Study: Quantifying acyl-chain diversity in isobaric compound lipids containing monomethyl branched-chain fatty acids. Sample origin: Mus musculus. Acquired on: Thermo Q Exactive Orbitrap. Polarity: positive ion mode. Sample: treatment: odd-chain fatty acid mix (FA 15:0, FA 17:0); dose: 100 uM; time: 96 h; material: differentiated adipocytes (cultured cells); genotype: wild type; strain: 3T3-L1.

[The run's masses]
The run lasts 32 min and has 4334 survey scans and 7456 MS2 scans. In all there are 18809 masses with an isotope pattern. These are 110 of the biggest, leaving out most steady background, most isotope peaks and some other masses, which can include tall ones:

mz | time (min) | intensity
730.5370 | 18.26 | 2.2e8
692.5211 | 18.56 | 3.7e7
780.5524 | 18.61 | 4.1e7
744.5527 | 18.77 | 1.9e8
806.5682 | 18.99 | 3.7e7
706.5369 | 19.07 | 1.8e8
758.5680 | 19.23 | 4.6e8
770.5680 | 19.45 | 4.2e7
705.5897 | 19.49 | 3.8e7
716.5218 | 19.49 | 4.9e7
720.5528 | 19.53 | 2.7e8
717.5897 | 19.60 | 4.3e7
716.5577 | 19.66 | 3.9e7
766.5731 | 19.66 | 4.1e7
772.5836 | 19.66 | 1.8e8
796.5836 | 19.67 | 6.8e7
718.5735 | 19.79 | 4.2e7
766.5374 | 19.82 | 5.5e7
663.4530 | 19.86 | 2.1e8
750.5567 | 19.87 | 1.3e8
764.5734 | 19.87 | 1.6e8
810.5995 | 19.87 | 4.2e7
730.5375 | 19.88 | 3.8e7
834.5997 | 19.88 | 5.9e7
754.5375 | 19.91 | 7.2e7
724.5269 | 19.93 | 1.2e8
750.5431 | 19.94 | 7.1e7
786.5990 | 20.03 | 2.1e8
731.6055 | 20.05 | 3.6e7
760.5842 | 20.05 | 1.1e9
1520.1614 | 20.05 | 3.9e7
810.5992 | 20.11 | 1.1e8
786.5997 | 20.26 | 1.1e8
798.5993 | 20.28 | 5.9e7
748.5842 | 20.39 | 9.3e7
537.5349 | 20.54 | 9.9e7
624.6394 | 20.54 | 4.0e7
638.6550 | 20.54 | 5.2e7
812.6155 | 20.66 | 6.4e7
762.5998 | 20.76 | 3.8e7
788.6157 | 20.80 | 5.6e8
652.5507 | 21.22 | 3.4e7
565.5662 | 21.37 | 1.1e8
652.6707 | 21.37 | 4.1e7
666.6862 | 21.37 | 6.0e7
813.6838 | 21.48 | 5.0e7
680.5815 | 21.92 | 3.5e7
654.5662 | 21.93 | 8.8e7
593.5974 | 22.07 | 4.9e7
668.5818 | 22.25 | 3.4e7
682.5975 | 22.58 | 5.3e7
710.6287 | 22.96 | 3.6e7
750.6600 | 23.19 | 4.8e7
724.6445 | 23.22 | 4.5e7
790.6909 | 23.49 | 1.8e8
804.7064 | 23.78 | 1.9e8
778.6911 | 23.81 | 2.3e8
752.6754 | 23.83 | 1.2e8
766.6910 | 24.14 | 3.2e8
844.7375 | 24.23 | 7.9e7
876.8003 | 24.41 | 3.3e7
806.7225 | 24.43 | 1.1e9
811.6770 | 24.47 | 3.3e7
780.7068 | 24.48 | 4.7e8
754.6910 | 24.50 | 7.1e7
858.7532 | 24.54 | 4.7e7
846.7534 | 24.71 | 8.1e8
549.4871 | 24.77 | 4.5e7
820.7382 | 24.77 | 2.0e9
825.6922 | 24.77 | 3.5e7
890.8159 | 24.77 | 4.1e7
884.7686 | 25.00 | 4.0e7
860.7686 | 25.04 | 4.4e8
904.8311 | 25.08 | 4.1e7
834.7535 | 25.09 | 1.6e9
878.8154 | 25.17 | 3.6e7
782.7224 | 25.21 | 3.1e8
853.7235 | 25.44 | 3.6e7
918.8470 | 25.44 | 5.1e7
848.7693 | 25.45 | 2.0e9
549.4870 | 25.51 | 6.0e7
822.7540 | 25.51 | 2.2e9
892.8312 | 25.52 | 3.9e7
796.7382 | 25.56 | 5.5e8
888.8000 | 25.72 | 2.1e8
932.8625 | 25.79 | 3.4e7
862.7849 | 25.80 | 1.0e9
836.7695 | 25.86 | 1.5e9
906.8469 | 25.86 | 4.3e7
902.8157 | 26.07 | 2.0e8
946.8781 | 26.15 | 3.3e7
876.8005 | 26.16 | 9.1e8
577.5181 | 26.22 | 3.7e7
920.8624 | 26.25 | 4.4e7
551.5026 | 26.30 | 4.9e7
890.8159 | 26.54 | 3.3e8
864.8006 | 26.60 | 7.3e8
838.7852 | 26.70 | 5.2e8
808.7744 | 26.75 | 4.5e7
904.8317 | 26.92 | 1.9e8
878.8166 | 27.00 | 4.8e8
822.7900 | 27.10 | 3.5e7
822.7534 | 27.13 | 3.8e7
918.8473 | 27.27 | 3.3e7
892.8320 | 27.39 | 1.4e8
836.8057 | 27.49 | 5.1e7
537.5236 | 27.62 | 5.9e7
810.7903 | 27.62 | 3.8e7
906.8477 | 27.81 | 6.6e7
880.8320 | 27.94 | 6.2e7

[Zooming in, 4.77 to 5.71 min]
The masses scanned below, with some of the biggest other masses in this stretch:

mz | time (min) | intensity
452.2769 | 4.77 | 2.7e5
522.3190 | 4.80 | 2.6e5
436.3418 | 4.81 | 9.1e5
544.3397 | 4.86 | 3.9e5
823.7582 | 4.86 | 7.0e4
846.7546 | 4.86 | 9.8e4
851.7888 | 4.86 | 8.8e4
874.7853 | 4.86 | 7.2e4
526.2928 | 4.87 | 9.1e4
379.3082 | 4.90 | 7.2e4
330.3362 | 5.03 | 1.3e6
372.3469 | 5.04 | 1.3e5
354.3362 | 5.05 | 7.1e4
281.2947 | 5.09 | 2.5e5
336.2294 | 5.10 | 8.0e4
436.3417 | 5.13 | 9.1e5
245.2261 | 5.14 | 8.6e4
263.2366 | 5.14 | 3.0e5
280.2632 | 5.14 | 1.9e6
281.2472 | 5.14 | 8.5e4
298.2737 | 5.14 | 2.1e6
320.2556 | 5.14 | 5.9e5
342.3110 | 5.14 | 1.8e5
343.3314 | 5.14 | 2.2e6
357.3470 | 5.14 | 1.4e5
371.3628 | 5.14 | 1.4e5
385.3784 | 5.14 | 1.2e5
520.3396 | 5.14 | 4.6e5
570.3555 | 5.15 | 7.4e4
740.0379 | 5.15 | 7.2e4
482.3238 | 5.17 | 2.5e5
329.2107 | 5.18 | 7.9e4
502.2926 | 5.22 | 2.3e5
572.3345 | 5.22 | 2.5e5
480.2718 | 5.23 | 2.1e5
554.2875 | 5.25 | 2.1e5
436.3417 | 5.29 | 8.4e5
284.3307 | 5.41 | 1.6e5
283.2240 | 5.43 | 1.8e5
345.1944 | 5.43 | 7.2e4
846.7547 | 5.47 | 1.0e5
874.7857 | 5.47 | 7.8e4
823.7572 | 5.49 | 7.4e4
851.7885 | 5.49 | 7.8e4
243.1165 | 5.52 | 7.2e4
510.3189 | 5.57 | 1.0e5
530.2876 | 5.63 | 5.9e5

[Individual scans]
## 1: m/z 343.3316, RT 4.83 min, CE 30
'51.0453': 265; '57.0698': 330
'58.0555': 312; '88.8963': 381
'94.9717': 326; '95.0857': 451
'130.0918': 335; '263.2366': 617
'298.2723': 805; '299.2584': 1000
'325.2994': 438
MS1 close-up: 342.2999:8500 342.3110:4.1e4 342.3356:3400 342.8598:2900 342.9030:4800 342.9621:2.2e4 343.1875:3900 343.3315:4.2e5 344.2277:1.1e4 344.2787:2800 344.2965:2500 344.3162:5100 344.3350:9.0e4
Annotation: Ion formula probably C20H43N2O2+. This scan alone may not settle the call. Much of the strong signal is not assigned to this ion.

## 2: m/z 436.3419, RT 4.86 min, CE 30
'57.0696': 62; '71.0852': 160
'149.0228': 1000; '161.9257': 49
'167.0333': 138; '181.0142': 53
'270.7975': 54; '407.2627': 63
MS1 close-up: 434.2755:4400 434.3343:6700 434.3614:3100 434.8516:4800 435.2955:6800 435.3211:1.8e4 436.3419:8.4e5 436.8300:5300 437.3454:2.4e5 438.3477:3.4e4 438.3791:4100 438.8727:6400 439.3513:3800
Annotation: Likely formula C26H42O4 ([M+NH4]+, ion C26H46NO4+). Estimated probability 0.92. Class: Benzene and substituted derivatives.
Peak assignments: 57.0696 = C4H9+; 71.0852 = C5H11+; 149.0228 = C8H5O3+; 167.0333 = C8H7O4+
Structure candidates for C26H42O4 [M+NH4]+, most likely first: Dinonyl phthalate, CCCCCCCCCOC(=O)c1ccccc1C(=O)OCCCCCCCCC 11%; Octyl decyl phthalate, CCCCCCCCCCOC(=O)c1ccccc1C(=O)OCCCCCCCC 5%; 1-O-heptyl 2-O-undecyl benzene-1,2-dicarboxylate, CCCCCCCCCCCOC(=O)c1ccccc1C(=O)OCCCCCCC 4%; bis(2-ethylheptyl) benzene-1,2-dicarboxylate, CCCCCC(CC)COC(=O)c1ccccc1C(=O)OCC(CC)CCCCC 3%; something else 77%

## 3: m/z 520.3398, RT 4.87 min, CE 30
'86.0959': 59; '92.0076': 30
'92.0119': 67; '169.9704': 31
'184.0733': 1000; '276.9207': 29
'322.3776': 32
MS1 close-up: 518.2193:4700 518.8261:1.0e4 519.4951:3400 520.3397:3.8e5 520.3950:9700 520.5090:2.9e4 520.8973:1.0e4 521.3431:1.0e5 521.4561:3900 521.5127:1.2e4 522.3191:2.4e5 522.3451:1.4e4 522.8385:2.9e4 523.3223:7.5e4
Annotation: Likely the lipid LPC 18:2 (C26H50NO7P, [M+H]+). Estimated probability 0.75.
Peak assignments: 86.0959 = C5H12N+; 184.0733 = C5H15NO4P+

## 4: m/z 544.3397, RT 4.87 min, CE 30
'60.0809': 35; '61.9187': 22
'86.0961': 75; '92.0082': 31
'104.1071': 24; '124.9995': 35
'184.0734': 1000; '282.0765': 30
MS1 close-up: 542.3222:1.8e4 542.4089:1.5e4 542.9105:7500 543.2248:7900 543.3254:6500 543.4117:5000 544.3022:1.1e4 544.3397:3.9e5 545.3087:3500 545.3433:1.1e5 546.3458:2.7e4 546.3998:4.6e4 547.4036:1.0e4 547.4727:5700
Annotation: Fragments are those of a lysophosphatidylcholine. Mass fits LPC 20:4, C28H50NO7P, as [M+H]+.
Peak assignments: 86.0961 = C5H12N+; 184.0734 = C5H15NO4P+

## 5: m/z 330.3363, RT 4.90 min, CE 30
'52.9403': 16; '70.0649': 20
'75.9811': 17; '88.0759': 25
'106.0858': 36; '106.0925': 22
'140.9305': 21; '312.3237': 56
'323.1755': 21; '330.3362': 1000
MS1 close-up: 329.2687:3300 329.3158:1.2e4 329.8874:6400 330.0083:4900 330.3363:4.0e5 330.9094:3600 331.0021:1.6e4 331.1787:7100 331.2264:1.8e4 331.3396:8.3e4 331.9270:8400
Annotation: The ion is C20H44NO2+.

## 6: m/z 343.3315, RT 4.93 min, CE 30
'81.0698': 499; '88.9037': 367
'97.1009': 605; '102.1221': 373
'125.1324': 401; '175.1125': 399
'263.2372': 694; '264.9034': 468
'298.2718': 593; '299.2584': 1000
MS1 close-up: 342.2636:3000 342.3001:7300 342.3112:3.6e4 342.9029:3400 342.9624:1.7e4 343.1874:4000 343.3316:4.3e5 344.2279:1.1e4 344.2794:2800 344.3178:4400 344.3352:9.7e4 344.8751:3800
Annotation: Ion formula probably C20H43N2O2+. This scan alone may not settle the call. Much of the strong signal is not assigned to this ion.

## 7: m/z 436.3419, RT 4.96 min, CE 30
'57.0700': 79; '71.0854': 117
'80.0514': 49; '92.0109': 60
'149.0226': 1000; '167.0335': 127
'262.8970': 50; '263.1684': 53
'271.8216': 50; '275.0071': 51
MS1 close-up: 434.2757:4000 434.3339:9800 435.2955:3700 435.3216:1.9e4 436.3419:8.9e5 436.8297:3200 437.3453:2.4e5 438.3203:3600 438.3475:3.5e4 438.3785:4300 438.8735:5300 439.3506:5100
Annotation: Likely formula C26H42O4 ([M+NH4]+, ion C26H46NO4+). Estimated probability 0.91. Class: Benzene and substituted derivatives.
Peak assignments: 57.0700 = C4H9+; 71.0854 = C5H11+; 149.0226 = C8H5O3+; 167.0335 = C8H7O4+
Structure candidates for C26H42O4 [M+NH4]+, most likely first: Dinonyl phthalate, CCCCCCCCCOC(=O)c1ccccc1C(=O)OCCCCCCCCC 11%; Octyl decyl phthalate, CCCCCCCCCCOC(=O)c1ccccc1C(=O)OCCCCCCCC 5%; 1-O-heptyl 2-O-undecyl benzene-1,2-dicarboxylate, CCCCCCCCCCCOC(=O)c1ccccc1C(=O)OCCCCCCC 4%; bis(2-ethylheptyl) benzene-1,2-dicarboxylate, CCCCCC(CC)COC(=O)c1ccccc1C(=O)OCC(CC)CCCCC 3%; something else 77%

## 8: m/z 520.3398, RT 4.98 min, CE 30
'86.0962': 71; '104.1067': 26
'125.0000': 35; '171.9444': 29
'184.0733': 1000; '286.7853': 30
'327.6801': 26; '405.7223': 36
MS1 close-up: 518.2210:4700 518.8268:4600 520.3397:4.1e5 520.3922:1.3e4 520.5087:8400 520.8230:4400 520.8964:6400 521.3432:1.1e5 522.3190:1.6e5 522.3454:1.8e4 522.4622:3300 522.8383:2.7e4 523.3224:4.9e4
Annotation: lysophosphatidylcholine; LPC 18:2; C26H50NO7P; [M+H]+.
Peak assignments: 86.0962 = C5H12N+; 184.0733 = C5H15NO4P+

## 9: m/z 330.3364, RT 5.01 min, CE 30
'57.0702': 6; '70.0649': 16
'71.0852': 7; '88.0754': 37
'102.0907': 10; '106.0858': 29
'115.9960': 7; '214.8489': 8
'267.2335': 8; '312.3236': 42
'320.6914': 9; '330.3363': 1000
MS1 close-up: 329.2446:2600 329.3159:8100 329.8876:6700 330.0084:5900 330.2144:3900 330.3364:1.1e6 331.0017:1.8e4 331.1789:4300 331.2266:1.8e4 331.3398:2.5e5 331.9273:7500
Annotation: The ion is C20H44NO2+. Estimated probability 1.00.
Peak assignments: 57.0702 = C4H9+; 71.0852 = C5H11+; 330.3363 = C20H44NO2+ (precursor)

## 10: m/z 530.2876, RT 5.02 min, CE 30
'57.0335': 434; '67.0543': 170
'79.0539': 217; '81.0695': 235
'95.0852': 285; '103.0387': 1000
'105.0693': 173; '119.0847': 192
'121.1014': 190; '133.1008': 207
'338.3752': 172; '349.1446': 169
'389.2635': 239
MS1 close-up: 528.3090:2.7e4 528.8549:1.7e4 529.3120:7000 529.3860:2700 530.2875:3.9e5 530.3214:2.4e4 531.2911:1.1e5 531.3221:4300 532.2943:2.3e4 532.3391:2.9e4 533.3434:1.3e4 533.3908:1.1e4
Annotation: The ion is C26H45NO8P+. Estimated probability 0.92. Class: Glycerophospholipids.
Peak assignments: 57.0335 = C3H5O+; 67.0543 = C5H7+; 79.0539 = C6H7+; 81.0695 = C6H9+; 95.0852 = C7H11+; 103.0387 = C4H7O3+; 105.0693 = C8H9+; 119.0847 = C9H11+; 121.1014 = C9H13+; 133.1008 = C10H13+

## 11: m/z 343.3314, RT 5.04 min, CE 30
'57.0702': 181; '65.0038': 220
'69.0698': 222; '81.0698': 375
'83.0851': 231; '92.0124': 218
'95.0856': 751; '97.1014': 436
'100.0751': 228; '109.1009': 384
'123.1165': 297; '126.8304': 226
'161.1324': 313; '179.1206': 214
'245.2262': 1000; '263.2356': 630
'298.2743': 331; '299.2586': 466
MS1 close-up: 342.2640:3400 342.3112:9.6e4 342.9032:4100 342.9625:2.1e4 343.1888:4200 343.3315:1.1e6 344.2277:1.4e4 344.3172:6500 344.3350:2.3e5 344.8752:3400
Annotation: Ion formula probably C20H43N2O2+. This scan alone may not settle the call. Estimated probability 0.75.
Peak assignments: 57.0702 = C4H9+; 69.0698 = C5H9+; 81.0698 = C6H9+; 83.0851 = C6H11+; 95.0856 = C7H11+; 97.1014 = C7H13+; 100.0751 = C5H10NO+; 109.1009 = C8H13+; 123.1165 = C9H15+; 161.1324 = C12H17+; 298.2743 = C18H36NO2+ (loss of C2H7N)

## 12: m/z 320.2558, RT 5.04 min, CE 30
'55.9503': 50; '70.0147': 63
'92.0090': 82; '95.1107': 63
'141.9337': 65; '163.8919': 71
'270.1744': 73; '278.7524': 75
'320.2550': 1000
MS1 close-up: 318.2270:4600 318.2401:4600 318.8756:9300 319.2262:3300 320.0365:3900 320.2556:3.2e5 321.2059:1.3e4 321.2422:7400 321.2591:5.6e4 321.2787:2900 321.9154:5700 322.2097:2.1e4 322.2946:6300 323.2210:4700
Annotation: The ion is C18H35NNaO2+. This ion alone may not settle the call.

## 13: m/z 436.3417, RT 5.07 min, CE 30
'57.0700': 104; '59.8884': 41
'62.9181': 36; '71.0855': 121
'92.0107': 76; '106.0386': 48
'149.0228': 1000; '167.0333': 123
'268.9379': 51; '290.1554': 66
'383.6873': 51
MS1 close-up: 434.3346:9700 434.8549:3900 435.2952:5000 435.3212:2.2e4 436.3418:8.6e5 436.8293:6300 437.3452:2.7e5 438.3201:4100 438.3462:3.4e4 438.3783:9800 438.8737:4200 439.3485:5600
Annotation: Likely formula C26H42O4 ([M+NH4]+, ion C26H46NO4+). Estimated probability 0.90. Class: Benzene and substituted derivatives.
Peak assignments: 57.0700 = C4H9+; 71.0855 = C5H11+; 149.0228 = C8H5O3+; 167.0333 = C8H7O4+
Structure candidates for C26H42O4 [M+NH4]+, most likely first: Dinonyl phthalate, CCCCCCCCCOC(=O)c1ccccc1C(=O)OCCCCCCCCC 11%; Octyl decyl phthalate, CCCCCCCCCCOC(=O)c1ccccc1C(=O)OCCCCCCCC 5%; 1-O-heptyl 2-O-undecyl benzene-1,2-dicarboxylate, CCCCCCCCCCCOC(=O)c1ccccc1C(=O)OCCCCCCC 4%; bis(2-ethylheptyl) benzene-1,2-dicarboxylate, CCCCCC(CC)COC(=O)c1ccccc1C(=O)OCC(CC)CCCCC 3%; something else 77%

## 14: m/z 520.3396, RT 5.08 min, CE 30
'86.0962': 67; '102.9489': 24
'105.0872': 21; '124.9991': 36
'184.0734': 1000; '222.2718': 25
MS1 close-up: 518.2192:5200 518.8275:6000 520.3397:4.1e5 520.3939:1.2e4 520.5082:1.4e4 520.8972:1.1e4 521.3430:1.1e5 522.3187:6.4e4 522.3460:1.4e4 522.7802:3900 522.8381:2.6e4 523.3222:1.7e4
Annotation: Likely the lipid LPC 18:2 (C26H50NO7P, [M+H]+). Estimated probability 0.84.
Peak assignments: 86.0962 = C5H12N+; 184.0734 = C5H15NO4P+

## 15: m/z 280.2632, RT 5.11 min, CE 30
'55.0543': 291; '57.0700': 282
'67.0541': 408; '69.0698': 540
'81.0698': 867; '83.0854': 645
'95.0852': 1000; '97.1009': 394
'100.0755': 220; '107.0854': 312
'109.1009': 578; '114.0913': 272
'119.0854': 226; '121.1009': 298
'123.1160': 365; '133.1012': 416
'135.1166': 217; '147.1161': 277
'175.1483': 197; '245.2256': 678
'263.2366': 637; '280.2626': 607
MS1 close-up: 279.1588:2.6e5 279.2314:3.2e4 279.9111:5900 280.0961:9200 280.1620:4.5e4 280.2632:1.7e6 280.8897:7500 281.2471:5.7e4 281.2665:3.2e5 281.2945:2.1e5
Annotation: The ion is C18H34NO+. Estimated probability 1.00. Class: Fatty Acyls.
Peak assignments: 55.0543 = C4H7+; 57.0700 = C4H9+; 67.0541 = C5H7+; 69.0698 = C5H9+; 81.0698 = C6H9+ (loss of C12H25NO); 83.0854 = C6H11+ (loss of C12H23NO); 95.0852 = C7H11+ (loss of C11H23NO); 97.1009 = C7H13+ (loss of C11H21NO); 100.0755 = C5H10NO+ (loss of C13H24); 107.0854 = C8H11+ (loss of C10H23NO); 109.1009 = C8H13+ (loss of C10H21NO); 114.0913 = C6H12NO+ (loss of C12H22); 119.0854 = C9H11+; 121.1009 = C9H13+ (loss of C9H21NO); 123.1160 = C9H15+ (loss of C9H19NO); 133.1012 = C10H13+; 135.1166 = C10H15+ (loss of C8H19NO); 147.1161 = C11H15+; 245.2256 = C18H29+ (loss of H2O + NH3); 263.2366 = C18H31O+ (loss of NH3); 280.2626 = C18H34NO+ (precursor)

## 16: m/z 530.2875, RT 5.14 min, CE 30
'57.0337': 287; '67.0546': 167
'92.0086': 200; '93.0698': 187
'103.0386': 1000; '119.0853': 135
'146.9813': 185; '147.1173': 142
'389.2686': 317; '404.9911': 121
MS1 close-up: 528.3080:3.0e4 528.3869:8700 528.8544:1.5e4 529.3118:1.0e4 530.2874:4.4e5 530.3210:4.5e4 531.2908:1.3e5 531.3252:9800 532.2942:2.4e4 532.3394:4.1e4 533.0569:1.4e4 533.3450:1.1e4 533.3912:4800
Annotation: Ion formula probably C26H45NO8P+. Estimated probability 0.74. Class: Glycerophospholipids.
Peak assignments: 57.0337 = C3H5O+; 67.0546 = C5H7+; 93.0698 = C7H9+; 103.0386 = C4H7O3+; 119.0853 = C9H11+; 147.1173 = C11H15+; 389.2686 = C24H37O4+ (loss of C2H8NO4P)

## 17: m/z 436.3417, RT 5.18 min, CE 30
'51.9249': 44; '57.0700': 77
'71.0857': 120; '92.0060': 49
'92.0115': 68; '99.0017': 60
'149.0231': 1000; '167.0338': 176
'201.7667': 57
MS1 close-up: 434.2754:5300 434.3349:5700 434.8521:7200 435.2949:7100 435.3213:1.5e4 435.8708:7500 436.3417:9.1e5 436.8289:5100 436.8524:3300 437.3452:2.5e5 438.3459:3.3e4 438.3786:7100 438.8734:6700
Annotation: Likely formula C26H42O4 ([M+NH4]+, ion C26H46NO4+). Estimated probability 0.91. Class: Benzene and substituted derivatives.
Peak assignments: 57.0700 = C4H9+; 71.0857 = C5H11+; 149.0231 = C8H5O3+; 167.0338 = C8H7O4+
Structure candidates for C26H42O4 [M+NH4]+, most likely first: Dinonyl phthalate, CCCCCCCCCOC(=O)c1ccccc1C(=O)OCCCCCCCCC 11%; Octyl decyl phthalate, CCCCCCCCCCOC(=O)c1ccccc1C(=O)OCCCCCCCC 5%; 1-O-heptyl 2-O-undecyl benzene-1,2-dicarboxylate, CCCCCCCCCCCOC(=O)c1ccccc1C(=O)OCCCCCCC 4%; bis(2-ethylheptyl) benzene-1,2-dicarboxylate, CCCCCC(CC)COC(=O)c1ccccc1C(=O)OCC(CC)CCCCC 3%; something else 77%

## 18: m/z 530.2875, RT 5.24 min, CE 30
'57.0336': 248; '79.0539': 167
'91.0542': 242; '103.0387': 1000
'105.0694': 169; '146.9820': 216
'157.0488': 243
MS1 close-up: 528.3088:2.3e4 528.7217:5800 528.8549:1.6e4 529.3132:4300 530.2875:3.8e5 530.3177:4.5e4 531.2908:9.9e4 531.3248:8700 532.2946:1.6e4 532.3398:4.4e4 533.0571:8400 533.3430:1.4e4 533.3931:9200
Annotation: Ion formula probably C26H45NO8P+. This scan alone may not settle the call. Estimated probability 0.72.
Peak assignments: 57.0336 = C3H5O+; 79.0539 = C6H7+; 91.0542 = C7H7+; 103.0387 = C4H7O3+; 105.0694 = C8H9+; 157.0488 = C7H9O4+

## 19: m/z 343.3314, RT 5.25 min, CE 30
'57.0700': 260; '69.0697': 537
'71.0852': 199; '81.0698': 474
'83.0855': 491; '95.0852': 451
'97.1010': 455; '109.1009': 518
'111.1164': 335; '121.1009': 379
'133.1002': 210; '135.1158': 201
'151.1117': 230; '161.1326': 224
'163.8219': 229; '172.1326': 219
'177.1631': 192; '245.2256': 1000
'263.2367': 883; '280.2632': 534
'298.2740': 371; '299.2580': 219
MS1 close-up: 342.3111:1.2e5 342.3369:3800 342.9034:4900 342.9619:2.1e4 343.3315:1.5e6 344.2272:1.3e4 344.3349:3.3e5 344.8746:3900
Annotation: Ion formula probably C20H43N2O2+. This scan alone may not settle the call. Estimated probability 0.86.
Peak assignments: 57.0700 = C4H9+; 69.0697 = C5H9+; 71.0852 = C5H11+; 81.0698 = C6H9+; 83.0855 = C6H11+; 95.0852 = C7H11+; 97.1010 = C7H13+; 109.1009 = C8H13+; 111.1164 = C8H15+; 121.1009 = C9H13+; 133.1002 = C10H13+; 135.1158 = C10H15+; 151.1117 = C10H15O+; 161.1326 = C12H17+; 172.1326 = C9H18NO2+ (loss of C11H25N); 177.1631 = C13H21+; 280.2632 = C18H34NO+; 298.2740 = C18H36NO2+ (loss of C2H7N)

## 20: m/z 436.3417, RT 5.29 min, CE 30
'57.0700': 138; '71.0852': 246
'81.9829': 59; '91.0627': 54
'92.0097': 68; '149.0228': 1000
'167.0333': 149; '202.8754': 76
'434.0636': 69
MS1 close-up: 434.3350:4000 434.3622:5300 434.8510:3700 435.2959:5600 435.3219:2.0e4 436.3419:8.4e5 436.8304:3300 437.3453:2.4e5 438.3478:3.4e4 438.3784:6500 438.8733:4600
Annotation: Likely formula C26H42O4 ([M+NH4]+, ion C26H46NO4+). Estimated probability 0.91. Class: Benzene and substituted derivatives.
Peak assignments: 57.0700 = C4H9+; 71.0852 = C5H11+; 149.0228 = C8H5O3+; 167.0333 = C8H7O4+
Structure candidates for C26H42O4 [M+NH4]+, most likely first: Dinonyl phthalate, CCCCCCCCCOC(=O)c1ccccc1C(=O)OCCCCCCCCC 11%; Octyl decyl phthalate, CCCCCCCCCCOC(=O)c1ccccc1C(=O)OCCCCCCCC 5%; 1-O-heptyl 2-O-undecyl benzene-1,2-dicarboxylate, CCCCCCCCCCCOC(=O)c1ccccc1C(=O)OCCCCCCC 4%; bis(2-ethylheptyl) benzene-1,2-dicarboxylate, CCCCCC(CC)COC(=O)c1ccccc1C(=O)OCC(CC)CCCCC 3%; something else 77%

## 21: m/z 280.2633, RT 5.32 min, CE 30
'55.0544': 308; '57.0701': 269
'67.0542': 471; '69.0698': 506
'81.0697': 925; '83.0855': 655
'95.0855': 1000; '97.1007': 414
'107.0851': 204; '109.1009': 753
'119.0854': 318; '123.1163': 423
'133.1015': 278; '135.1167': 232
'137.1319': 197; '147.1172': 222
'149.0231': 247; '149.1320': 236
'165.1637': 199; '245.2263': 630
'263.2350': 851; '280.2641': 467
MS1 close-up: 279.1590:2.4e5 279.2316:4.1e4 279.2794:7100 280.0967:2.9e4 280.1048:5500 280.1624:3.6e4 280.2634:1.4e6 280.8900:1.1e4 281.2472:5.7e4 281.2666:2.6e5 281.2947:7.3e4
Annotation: Elutes with scan 19, which has this ion among its fragments, so it may be a piece formed before the scan. From this scan alone: Tentatively the lipid FA 18:2 amide (C18H33NO, [M+H]+). Estimated probability 0.52.
Peak assignments: 55.0544 = C4H7+; 57.0701 = C4H9+; 67.0542 = C5H7+; 69.0698 = C5H9+; 81.0697 = C6H9+ (loss of C12H25NO); 83.0855 = C6H11+ (loss of C12H23NO); 95.0855 = C7H11+ (loss of C11H23NO); 97.1007 = C7H13+ (loss of C11H21NO); 107.0851 = C8H11+ (loss of C10H23NO); 109.1009 = C8H13+ (loss of C10H21NO); 119.0854 = C9H11+; 123.1163 = C9H15+ (loss of C9H19NO); 133.1015 = C10H13+; 135.1167 = C10H15+ (loss of C8H19NO); 137.1319 = C10H17+ (loss of C8H17NO); 147.1172 = C11H15+; 149.1320 = C11H17+ (loss of C7H17NO); 165.1637 = C12H21+ (loss of C6H13NO); 245.2263 = C18H29+ (loss of H2O + NH3); 280.2641 = C18H34NO+ (precursor)

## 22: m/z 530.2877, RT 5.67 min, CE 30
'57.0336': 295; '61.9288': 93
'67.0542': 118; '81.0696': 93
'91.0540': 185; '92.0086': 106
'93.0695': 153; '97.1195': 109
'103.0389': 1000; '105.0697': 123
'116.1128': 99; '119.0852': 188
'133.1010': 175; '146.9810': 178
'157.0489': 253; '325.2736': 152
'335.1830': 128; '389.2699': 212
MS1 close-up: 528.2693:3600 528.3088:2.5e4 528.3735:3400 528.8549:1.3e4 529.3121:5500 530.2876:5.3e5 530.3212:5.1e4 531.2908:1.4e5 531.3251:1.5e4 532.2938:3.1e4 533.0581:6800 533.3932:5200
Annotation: The ion is C26H45NO8P+. Estimated probability 0.92. Class: Glycerophospholipids.
Peak assignments: 57.0336 = C3H5O+; 67.0542 = C5H7+; 81.0696 = C6H9+; 91.0540 = C7H7+; 93.0695 = C7H9+; 103.0389 = C4H7O3+; 105.0697 = C8H9+; 119.0852 = C9H11+; 133.1010 = C10H13+; 157.0489 = C7H9O4+; 325.2736 = C20H37O3+

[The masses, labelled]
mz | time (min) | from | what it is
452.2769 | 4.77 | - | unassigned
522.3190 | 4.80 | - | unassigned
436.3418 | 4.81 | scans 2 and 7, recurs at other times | probably C26H42O4 [M+NH4]+ (perhaps background, or a peak's tail)
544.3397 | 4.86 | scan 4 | LPC 20:4, C28H50NO7P [M+H]+
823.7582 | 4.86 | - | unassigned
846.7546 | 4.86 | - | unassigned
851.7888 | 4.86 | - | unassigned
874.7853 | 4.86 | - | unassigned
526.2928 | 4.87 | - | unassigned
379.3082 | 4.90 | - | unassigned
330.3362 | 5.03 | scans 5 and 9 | probably C20H44NO2+
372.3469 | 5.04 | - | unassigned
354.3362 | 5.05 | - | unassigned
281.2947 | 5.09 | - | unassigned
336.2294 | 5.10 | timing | probably [M+K]+ of the molecule that gives 320.2556 (C18H35NO2)
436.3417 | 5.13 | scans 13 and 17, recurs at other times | probably C26H42O4 [M+NH4]+ (perhaps background, or a peak's tail)
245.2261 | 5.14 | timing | probably an in-source fragment of the molecule that gives 280.2632 (tentatively FA 18:2 amide)
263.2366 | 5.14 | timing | probably [M+H-NH3]+ of the molecule that gives 280.2632 (tentatively FA 18:2 amide)
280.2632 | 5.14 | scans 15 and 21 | tentatively FA 18:2 amide, C18H33NO [M+H]+
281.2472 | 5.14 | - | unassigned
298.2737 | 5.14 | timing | probably [M+H]+ of the molecule that gives 320.2556 (C18H35NO2)
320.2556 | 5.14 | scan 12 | probably C18H35NNaO2+, which with 298.2737 and 336.2294 fits [M+Na]+ of C18H35NO2
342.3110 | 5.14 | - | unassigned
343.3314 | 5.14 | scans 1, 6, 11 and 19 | tentatively C20H43N2O2+ (the spectrum may be mixed)
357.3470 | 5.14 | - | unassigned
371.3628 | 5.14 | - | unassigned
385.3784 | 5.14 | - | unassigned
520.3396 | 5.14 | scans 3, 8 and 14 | likely LPC 18:2, C26H50NO7P [M+H]+
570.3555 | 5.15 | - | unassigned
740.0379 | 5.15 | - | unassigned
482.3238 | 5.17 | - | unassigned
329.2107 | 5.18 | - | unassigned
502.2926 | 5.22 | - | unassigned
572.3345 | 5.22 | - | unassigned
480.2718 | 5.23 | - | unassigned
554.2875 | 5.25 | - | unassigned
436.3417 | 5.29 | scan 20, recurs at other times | probably C26H42O4 [M+NH4]+ (perhaps background, or a peak's tail)
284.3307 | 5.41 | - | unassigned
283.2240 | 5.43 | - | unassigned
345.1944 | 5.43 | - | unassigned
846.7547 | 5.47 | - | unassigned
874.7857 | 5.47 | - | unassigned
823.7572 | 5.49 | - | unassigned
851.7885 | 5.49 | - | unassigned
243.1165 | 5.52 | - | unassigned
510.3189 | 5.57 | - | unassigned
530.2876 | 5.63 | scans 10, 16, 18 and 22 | C26H45NO8P+

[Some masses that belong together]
- At 5.14 min, 3 masses probably come from one molecule, tentatively FA 18:2 amide (C18H33NO): 280.2632 [M+H]+, 263.2366 [M+H-NH3]+ and 245.2261 fragment.
- At 5.14 min, 3 masses probably come from one molecule, C18H35NO2: 320.2556 [M+Na]+, 298.2737 [M+H]+ and 336.2294 [M+K]+.